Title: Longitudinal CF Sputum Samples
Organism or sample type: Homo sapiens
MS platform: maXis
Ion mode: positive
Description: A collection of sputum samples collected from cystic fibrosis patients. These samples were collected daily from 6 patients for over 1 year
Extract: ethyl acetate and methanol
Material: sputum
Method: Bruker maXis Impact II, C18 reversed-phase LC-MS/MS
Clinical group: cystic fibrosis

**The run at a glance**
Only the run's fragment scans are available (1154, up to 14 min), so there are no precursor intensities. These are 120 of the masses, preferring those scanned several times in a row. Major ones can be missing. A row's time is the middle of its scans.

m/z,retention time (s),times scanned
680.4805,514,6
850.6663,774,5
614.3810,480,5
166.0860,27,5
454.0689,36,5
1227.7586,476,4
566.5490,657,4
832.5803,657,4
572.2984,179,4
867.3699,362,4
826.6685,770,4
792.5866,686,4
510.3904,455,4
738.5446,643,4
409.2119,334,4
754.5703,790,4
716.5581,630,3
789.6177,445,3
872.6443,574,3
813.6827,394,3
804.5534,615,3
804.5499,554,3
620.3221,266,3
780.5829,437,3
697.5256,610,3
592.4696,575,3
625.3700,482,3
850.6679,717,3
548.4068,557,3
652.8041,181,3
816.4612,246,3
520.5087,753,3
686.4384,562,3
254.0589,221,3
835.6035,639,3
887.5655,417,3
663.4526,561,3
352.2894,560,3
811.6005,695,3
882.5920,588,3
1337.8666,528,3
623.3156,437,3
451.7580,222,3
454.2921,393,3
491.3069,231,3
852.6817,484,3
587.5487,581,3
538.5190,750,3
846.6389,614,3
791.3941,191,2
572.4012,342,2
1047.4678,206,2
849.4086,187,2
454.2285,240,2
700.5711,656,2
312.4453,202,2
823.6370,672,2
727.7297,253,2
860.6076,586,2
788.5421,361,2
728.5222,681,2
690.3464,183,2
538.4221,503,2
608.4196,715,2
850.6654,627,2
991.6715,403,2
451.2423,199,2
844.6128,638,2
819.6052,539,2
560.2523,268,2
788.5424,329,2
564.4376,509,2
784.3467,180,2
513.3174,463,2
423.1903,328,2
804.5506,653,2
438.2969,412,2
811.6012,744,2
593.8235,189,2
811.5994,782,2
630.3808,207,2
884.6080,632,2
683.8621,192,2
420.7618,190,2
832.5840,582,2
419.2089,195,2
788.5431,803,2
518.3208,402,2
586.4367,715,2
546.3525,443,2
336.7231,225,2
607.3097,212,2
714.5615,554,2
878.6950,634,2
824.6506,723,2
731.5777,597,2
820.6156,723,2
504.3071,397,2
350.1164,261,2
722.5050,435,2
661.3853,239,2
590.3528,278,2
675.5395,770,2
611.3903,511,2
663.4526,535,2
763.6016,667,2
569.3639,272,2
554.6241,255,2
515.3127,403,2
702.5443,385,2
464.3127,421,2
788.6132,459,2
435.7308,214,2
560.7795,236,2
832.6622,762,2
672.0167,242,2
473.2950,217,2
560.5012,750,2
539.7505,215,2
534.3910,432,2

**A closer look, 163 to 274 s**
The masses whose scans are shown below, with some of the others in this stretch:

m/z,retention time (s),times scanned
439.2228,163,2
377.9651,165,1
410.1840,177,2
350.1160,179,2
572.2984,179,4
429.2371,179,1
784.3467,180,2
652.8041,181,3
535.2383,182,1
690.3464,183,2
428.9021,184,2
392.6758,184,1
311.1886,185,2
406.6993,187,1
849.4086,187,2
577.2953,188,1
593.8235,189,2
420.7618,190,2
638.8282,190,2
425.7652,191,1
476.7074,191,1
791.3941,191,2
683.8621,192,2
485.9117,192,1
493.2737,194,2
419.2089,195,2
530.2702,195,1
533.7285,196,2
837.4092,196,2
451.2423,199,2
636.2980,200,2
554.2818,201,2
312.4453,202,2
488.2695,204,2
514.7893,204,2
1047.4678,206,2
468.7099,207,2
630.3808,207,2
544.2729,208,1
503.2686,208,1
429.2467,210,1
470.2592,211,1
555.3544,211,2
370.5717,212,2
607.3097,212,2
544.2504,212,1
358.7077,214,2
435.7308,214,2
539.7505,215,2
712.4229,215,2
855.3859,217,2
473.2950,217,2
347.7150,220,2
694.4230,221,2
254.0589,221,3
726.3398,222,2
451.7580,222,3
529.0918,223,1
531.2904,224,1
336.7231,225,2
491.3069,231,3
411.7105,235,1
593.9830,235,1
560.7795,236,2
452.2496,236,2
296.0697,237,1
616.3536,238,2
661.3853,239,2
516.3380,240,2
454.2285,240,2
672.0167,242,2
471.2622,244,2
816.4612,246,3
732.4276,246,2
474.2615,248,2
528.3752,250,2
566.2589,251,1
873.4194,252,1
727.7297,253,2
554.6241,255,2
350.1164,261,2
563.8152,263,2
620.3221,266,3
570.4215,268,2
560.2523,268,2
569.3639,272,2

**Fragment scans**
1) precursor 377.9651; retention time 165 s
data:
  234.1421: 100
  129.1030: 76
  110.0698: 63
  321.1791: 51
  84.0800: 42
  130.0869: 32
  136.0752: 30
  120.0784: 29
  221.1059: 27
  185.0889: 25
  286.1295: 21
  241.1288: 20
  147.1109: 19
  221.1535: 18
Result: Low-mass fragments fit 130.0869 C6H12NO2+, 129.1030 C6H13N2O+, 84.0800 C5H10N+. Commonly read as 84.0800 (lysine or pipecolate immonium), though other structures fit. No formula scored well. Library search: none.

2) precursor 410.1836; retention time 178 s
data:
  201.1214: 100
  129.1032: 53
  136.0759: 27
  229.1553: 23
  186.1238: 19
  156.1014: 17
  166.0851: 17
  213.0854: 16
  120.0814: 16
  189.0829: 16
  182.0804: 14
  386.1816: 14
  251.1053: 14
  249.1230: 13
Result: Low-mass fragments fit 136.0759 C8H10NO+, 120.0814 C8H10N+. Commonly read as 136.0759 (tyrosine immonium), 120.0814 (phenylalanine immonium), though other structures fit. No formula scored well. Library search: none.

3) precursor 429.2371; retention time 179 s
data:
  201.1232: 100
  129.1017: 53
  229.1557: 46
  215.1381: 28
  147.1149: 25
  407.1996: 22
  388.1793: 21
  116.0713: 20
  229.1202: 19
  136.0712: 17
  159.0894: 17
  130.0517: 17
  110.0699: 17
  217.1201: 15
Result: Best ion formula, uncertain: C24H33N2O5+.
Peak assignments:
- 116.0713 = C5H10NO2+
- 129.1017 = C6H13N2O+
- 130.0517 = C8H6N2+•
- 201.1232 = C9H17N2O3+
- 215.1381 = C10H19N2O3+
- 229.1557 = C11H21N2O3+

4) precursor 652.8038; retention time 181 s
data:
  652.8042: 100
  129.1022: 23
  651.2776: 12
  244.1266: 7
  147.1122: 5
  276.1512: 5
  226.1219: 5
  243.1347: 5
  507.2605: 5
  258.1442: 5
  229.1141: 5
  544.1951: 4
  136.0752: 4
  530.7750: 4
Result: Low-mass fragments fit 147.1122 C6H15N2O2+. No formula scored well. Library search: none.

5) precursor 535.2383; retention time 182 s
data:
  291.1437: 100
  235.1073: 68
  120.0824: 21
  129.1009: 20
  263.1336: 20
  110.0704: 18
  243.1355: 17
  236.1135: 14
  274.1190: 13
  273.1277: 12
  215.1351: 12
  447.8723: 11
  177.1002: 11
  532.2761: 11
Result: Low-mass fragments fit 110.0704 C5H8N3+. Commonly read as 110.0704 (histidine immonium), though other structures fit. No formula scored well. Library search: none.

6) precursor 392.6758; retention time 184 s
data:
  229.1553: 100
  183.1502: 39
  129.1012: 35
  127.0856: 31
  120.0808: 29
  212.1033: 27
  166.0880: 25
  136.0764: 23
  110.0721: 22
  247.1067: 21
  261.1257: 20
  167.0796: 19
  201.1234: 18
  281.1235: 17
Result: Low-mass fragments fit 136.0764 C8H10NO+, 120.0808 C8H10N+. Commonly read as 136.0764 (tyrosine immonium), 120.0808 (phenylalanine immonium), though other structures fit. No formula scored well. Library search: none.

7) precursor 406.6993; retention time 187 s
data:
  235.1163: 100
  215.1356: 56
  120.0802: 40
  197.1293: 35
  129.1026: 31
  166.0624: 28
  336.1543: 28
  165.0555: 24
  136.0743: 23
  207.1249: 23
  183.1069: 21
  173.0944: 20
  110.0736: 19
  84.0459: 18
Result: Low-mass fragments fit 129.1026 C6H13N2O+, 120.0802 C8H10N+. Commonly read as 120.0802 (phenylalanine immonium), though other structures fit. No formula scored well. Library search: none.

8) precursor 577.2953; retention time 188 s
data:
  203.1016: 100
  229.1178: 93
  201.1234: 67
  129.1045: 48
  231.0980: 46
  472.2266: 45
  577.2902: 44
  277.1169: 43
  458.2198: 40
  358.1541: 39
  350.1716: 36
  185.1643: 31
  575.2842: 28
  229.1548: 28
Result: No formula scored well. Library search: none.

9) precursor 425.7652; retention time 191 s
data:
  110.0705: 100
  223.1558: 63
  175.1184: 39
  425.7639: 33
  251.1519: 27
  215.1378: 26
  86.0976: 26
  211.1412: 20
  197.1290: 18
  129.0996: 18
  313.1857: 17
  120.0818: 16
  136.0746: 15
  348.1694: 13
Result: Low-mass fragments fit 110.0705 C5H8N3+. Commonly read as 110.0705 (histidine immonium), though other structures fit. No formula scored well. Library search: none.

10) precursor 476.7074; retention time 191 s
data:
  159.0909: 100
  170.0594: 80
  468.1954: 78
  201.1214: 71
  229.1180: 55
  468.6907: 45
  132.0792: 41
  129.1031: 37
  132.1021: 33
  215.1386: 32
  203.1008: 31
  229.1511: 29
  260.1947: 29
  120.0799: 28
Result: Low-mass fragments fit 159.0909 C10H11N2+, 132.1021 C6H14NO2+, 120.0799 C8H10N+. Commonly read as 159.0909 (tryptophan immonium), 120.0799 (phenylalanine immonium), though other structures fit. No formula scored well. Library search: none.

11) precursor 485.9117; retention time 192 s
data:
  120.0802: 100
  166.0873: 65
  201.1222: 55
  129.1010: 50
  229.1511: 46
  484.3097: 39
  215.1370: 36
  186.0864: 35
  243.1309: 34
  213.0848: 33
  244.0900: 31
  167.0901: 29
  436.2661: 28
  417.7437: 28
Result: Low-mass fragments fit 120.0802 C8H10N+. Commonly read as 120.0802 (phenylalanine immonium), though other structures fit. No formula scored well. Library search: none.

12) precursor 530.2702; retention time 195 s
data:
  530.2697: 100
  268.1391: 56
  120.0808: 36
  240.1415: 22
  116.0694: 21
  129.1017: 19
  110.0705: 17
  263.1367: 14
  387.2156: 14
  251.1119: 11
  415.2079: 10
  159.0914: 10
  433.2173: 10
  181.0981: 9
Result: Low-mass fragments fit 159.0914 C10H11N2+, 120.0808 C8H10N+, 116.0694 C5H10NO2+, 110.0705 C5H8N3+. Commonly read as 159.0914 (tryptophan immonium), 120.0808 (phenylalanine immonium), 110.0705 (histidine immonium), though other structures fit. No formula scored well. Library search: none.

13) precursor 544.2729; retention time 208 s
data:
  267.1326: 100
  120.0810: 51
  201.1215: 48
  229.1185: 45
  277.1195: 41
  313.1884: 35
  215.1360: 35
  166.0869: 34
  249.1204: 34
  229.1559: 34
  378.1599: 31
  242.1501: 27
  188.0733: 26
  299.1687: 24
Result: Low-mass fragments fit 166.0869 C9H12NO2+, 120.0810 C8H10N+. Commonly read as 120.0810 (phenylalanine immonium), though other structures fit. No formula scored well. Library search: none.

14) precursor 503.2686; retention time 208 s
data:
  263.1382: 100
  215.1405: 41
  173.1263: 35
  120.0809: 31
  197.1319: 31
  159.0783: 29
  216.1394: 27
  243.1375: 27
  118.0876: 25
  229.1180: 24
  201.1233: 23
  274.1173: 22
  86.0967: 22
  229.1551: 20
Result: Low-mass fragments fit 120.0809 C8H10N+, 86.0967 C5H12N+. Commonly read as 120.0809 (phenylalanine immonium), 86.0967 (leucine or isoleucine immonium), though other structures fit. No formula scored well. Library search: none.

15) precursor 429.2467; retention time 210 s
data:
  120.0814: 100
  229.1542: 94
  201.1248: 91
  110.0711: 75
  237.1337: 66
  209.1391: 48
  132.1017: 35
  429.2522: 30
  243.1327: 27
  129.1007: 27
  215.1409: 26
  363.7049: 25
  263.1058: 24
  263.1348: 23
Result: Low-mass fragments fit 120.0814 C8H10N+. Commonly read as 120.0814 (phenylalanine immonium), though other structures fit. No formula scored well. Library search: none.

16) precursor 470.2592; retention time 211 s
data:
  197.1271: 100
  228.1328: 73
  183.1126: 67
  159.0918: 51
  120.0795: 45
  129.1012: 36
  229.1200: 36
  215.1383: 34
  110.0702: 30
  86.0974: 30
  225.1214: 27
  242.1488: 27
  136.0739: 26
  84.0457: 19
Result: Best ion formula, uncertain: C21H36N5O7+. The call may need more than this one scan.
Peak assignments:
- 110.0702 = C5H8N3+
- 120.0795 = C8H10N+
- 129.1012 = C6H13N2O+
- 136.0739 = C6H8N4+•
- 159.0918 = C10H11N2+
- 183.1126 = C9H15N2O2+
- 197.1271 = C10H17N2O2+
- 215.1383 = C10H19N2O3+
- 228.1328 = C10H18N3O3+
- 229.1200 = C13H15N3O+•
- 242.1488 = C11H20N3O3+

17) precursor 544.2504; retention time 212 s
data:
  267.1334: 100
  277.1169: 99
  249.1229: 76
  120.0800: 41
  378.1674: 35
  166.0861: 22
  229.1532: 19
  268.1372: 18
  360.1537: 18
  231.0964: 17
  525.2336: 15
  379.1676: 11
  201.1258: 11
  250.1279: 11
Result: Best ion formula, uncertain: C27H35N4O8+. The selected precursor is its M+1 isotope peak.

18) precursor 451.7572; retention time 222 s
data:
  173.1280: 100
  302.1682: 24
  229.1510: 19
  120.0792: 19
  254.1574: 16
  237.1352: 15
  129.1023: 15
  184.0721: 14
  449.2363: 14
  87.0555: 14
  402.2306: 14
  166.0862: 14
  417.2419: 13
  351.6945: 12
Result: Low-mass fragments fit 129.1023 C6H13N2O+, 87.0555 C3H7N2O+. No formula scored well. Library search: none.

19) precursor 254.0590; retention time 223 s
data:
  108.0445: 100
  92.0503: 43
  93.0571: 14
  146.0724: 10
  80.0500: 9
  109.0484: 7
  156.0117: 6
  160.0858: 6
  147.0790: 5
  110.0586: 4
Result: The ion is C10H12N3O3S+. Likely class: Benzene and substituted derivatives.
Peak assignments:
- 80.0500 = C5H6N+
- 92.0503 = C6H6N+
- 93.0571 = C6H7N+•
- 108.0445 = C6H6NO+
- 156.0117 = C6H6NO2S+ (C4H6N2O lost)
- 160.0858 = C9H10N3+ (CH2O3S lost)

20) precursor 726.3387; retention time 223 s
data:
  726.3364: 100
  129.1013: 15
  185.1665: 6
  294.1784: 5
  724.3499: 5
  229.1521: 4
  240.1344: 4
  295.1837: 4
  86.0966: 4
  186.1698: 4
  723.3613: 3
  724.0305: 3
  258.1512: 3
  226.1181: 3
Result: Low-mass fragments fit 86.0966 C5H12N+. Commonly read as 86.0966 (leucine or isoleucine immonium), though other structures fit. No formula scored well. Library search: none.

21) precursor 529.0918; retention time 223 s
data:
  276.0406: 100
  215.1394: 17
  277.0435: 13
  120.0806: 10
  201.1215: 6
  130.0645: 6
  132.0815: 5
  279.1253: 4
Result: Likely formula C10H11N3O3S ([2M+Na]+, ion C20H22N6NaO6S2+). Likely class: Benzene and substituted derivatives. Another ion of the same compound would help confirm this.
Peak assignments:
- 120.0806 = C8H10N+
- 130.0645 = C9H8N+
- 132.0815 = C9H10N+

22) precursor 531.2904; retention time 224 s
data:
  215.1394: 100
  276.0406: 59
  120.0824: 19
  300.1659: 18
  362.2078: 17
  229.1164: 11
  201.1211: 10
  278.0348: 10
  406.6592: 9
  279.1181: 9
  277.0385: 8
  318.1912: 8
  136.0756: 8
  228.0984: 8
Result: No formula scored well. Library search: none.

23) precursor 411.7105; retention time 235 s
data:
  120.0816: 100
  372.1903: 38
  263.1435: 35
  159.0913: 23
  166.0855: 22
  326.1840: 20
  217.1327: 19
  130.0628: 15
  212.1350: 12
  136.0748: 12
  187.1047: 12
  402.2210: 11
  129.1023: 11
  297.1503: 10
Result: Low-mass fragments fit 159.0913 C10H11N2+, 129.1023 C6H13N2O+, 120.0816 C8H10N+. Commonly read as 159.0913 (tryptophan immonium), 120.0816 (phenylalanine immonium), though other structures fit. No formula scored well. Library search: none.

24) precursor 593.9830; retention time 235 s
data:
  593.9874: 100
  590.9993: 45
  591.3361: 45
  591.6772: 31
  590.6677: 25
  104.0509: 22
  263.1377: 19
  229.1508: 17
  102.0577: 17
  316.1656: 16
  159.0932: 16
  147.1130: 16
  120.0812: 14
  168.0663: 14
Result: Low-mass fragments fit 120.0812 C8H10N+. Commonly read as 120.0812 (phenylalanine immonium), though other structures fit. No formula scored well. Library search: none.

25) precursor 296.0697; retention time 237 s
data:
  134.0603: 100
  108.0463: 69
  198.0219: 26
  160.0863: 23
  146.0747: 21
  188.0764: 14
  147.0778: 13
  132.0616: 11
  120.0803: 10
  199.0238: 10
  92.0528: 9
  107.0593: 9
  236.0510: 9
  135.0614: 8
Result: Acetyl-sulfamethoxazole, CC(=O)Nc1ccc(S(=O)(=O)Nc2cc(C)on2)cc1; C12H13N3O4S, [M+H]+. No standard was run. Likely class: Benzene and substituted derivatives.
Peak assignments:
- 107.0593 = C6H7N2+
- 120.0803 = C8H10N+
- 134.0603 = C8H8NO+ from *c1ccc(NC(C)=O)cc1
- 147.0778 = C8H9N3+•
- 160.0863 = C9H10N3+
- 198.0219 = C8H8NO3S+ from *S(=O)(=O)c1ccc(NC(C)=O)cc1
Structure candidates for C12H13N3O4S [M+H]+, most likely first:
- Acetyl-sulfamethoxazole, CC(=O)Nc1ccc(S(=O)(=O)Nc2cc(C)on2)cc1 0.91
- other 0.09

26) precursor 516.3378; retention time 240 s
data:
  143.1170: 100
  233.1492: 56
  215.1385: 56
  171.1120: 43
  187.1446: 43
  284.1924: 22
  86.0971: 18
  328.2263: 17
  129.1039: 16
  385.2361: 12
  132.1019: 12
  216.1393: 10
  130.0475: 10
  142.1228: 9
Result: Likely formula C24H45N5O7 ([M+H]+, ion C24H46N5O7+). Likely class: Carboxylic acids and derivatives.
Peak assignments:
- 86.0971 = C5H12N+
- 132.1019 = C6H14NO2+
- 142.1228 = C8H16NO+
- 143.1170 = C7H15N2O+
- 171.1120 = C8H15N2O2+
- 187.1446 = C9H19N2O2+
- 215.1385 = C10H19N2O3+
- 233.1492 = C10H21N2O4+
- 284.1924 = C9H26N5O5+
- 328.2263 = C21H30NO2+
- 385.2361 = C22H31N3O3+•

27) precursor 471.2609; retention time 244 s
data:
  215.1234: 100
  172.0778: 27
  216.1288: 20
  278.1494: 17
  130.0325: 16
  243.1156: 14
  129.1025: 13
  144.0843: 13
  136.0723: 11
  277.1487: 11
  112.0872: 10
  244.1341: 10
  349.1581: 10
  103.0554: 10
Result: Low-mass fragments fit 129.1025 C6H13N2O+. No formula scored well. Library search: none.

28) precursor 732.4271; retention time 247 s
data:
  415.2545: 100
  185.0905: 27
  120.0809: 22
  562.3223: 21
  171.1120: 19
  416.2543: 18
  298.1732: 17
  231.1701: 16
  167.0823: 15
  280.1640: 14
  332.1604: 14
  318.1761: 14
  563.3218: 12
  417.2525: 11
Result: Likely formula C36H57N7O9 ([M+H]+, ion C36H58N7O9+).
Peak assignments:
- 120.0809 = C8H10N+
- 171.1120 = C8H15N2O2+
- 231.1701 = C11H23N2O3+
- 280.1640 = C14H22N3O3+
- 318.1761 = C12H24N5O5+
- 415.2545 = C19H35N4O6+
- 416.2543 = C23H34N3O4+
- 562.3223 = C28H44N5O7+
- 563.3218 = C31H47O9+

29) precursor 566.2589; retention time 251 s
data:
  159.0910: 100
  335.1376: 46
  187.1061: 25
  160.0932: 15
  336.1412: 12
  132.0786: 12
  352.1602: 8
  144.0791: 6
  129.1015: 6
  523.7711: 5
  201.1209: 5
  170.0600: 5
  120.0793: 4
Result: Likely formula C29H35N5O7 ([M+H]+, ion C29H36N5O7+). Likely class: Polypeptides.
Peak assignments:
- 129.1015 = C6H13N2O+
- 159.0910 = C10H11N2+
- 170.0600 = C11H8NO+
- 335.1376 = C20H19N2O3+
- 352.1602 = C15H22N5O5+
Structure candidates for C29H35N5O7 [M+H]+, most likely first:
- CC(C)C(NC(=O)C(N)CC(=O)O)C(=O)NC(Cc1c[nH]c2ccccc12)C(=O)NC(Cc1ccccc1)C(=O)O (in silico) 0.13
- CC(C)C(N)C(=O)NC(CC(=O)O)C(=O)NC(Cc1c[nH]c2ccccc12)C(=O)NC(Cc1ccccc1)C(=O)O (in silico) 0.05
- other 0.82

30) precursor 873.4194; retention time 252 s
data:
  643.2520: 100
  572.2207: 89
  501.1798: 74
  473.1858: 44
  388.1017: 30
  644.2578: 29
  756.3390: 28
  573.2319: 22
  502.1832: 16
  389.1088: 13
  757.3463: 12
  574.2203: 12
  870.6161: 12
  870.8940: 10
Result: No formula scored well. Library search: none.

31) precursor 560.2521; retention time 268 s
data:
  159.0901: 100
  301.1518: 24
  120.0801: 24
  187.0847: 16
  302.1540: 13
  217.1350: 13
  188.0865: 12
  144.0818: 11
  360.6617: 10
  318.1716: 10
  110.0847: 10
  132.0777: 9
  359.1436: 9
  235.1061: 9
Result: Best ion formula, uncertain: C27H38N5O6S+. A better scan would help confirm this.

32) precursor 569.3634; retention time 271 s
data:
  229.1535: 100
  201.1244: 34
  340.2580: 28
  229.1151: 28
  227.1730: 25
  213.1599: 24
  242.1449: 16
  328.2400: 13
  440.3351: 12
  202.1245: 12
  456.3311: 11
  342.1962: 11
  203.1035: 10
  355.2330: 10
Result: Best ion formula, uncertain: C27H49N6O7+. A better scan would help confirm this.
Peak assignments:
- 201.1244 = C12H15N3+•
- 213.1599 = C11H21N2O2+
- 229.1151 = C5H17N4O6+
- 229.1535 = C11H21N2O3+
- 242.1449 = C6H20N5O5+
- 328.2400 = C22H32O2+•
- 340.2580 = C18H34N3O3+
- 342.1962 = C11H28N5O7+
- 355.2330 = C17H31N4O4+

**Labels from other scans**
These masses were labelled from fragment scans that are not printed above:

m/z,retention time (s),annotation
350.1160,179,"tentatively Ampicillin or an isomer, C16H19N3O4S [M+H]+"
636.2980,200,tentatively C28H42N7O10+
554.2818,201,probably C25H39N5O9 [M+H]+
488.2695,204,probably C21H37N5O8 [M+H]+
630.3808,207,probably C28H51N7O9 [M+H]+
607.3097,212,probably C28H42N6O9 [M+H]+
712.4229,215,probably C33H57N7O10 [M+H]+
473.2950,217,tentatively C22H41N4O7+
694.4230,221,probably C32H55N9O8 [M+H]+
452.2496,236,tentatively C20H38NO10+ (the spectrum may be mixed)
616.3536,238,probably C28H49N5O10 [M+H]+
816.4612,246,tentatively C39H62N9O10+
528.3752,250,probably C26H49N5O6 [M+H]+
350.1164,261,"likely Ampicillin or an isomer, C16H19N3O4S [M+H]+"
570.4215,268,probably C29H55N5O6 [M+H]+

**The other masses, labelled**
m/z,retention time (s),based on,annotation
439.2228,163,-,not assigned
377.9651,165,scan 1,not assigned
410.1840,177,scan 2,not assigned
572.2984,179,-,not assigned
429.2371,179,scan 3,tentatively C24H33N2O5+
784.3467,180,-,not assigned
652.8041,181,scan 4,not assigned
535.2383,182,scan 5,not assigned
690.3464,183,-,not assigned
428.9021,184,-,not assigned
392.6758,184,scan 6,not assigned
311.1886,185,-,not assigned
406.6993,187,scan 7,not assigned
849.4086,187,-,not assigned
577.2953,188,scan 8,not assigned
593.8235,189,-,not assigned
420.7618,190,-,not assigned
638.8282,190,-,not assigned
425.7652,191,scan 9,not assigned
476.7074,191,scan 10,not assigned
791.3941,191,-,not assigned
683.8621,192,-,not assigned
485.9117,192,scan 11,not assigned
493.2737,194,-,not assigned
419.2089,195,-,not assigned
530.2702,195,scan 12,not assigned
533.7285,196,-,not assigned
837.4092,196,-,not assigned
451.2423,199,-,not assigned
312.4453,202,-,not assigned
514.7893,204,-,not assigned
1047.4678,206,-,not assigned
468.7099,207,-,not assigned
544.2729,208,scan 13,not assigned
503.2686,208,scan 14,not assigned
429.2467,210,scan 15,not assigned
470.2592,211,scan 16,tentatively C21H36N5O7+
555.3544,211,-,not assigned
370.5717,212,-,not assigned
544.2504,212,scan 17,perhaps an isotope peak of C27H35N4O8+
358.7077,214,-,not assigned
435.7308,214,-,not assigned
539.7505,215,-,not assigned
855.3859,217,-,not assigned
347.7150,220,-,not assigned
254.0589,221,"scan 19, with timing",probably [M+H]+ of the molecule that gives 529.0918 (C10H11N3O3S)
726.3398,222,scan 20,not assigned
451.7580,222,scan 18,not assigned
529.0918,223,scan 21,probably C10H11N3O3S [2M+Na]+
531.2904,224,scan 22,not assigned
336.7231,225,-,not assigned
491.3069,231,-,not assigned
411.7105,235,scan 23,not assigned
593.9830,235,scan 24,not assigned
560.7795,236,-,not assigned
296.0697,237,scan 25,"Acetyl-sulfamethoxazole, C12H13N3O4S [M+H]+"
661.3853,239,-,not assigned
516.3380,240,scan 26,probably C24H45N5O7 [M+H]+
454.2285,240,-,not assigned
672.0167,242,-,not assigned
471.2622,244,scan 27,not assigned
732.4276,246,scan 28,probably C36H57N7O9 [M+H]+
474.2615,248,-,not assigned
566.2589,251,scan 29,probably C29H35N5O7 [M+H]+
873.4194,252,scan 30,not assigned
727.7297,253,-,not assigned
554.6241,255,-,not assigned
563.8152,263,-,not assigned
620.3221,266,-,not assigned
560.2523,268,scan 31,tentatively C27H38N5O6S+
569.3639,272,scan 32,tentatively C27H49N6O7+

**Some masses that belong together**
- At 223 s, 2 masses probably come from one molecule, C10H11N3O3S: 529.0918 [2M+Na]+ and 254.0589 [M+H]+.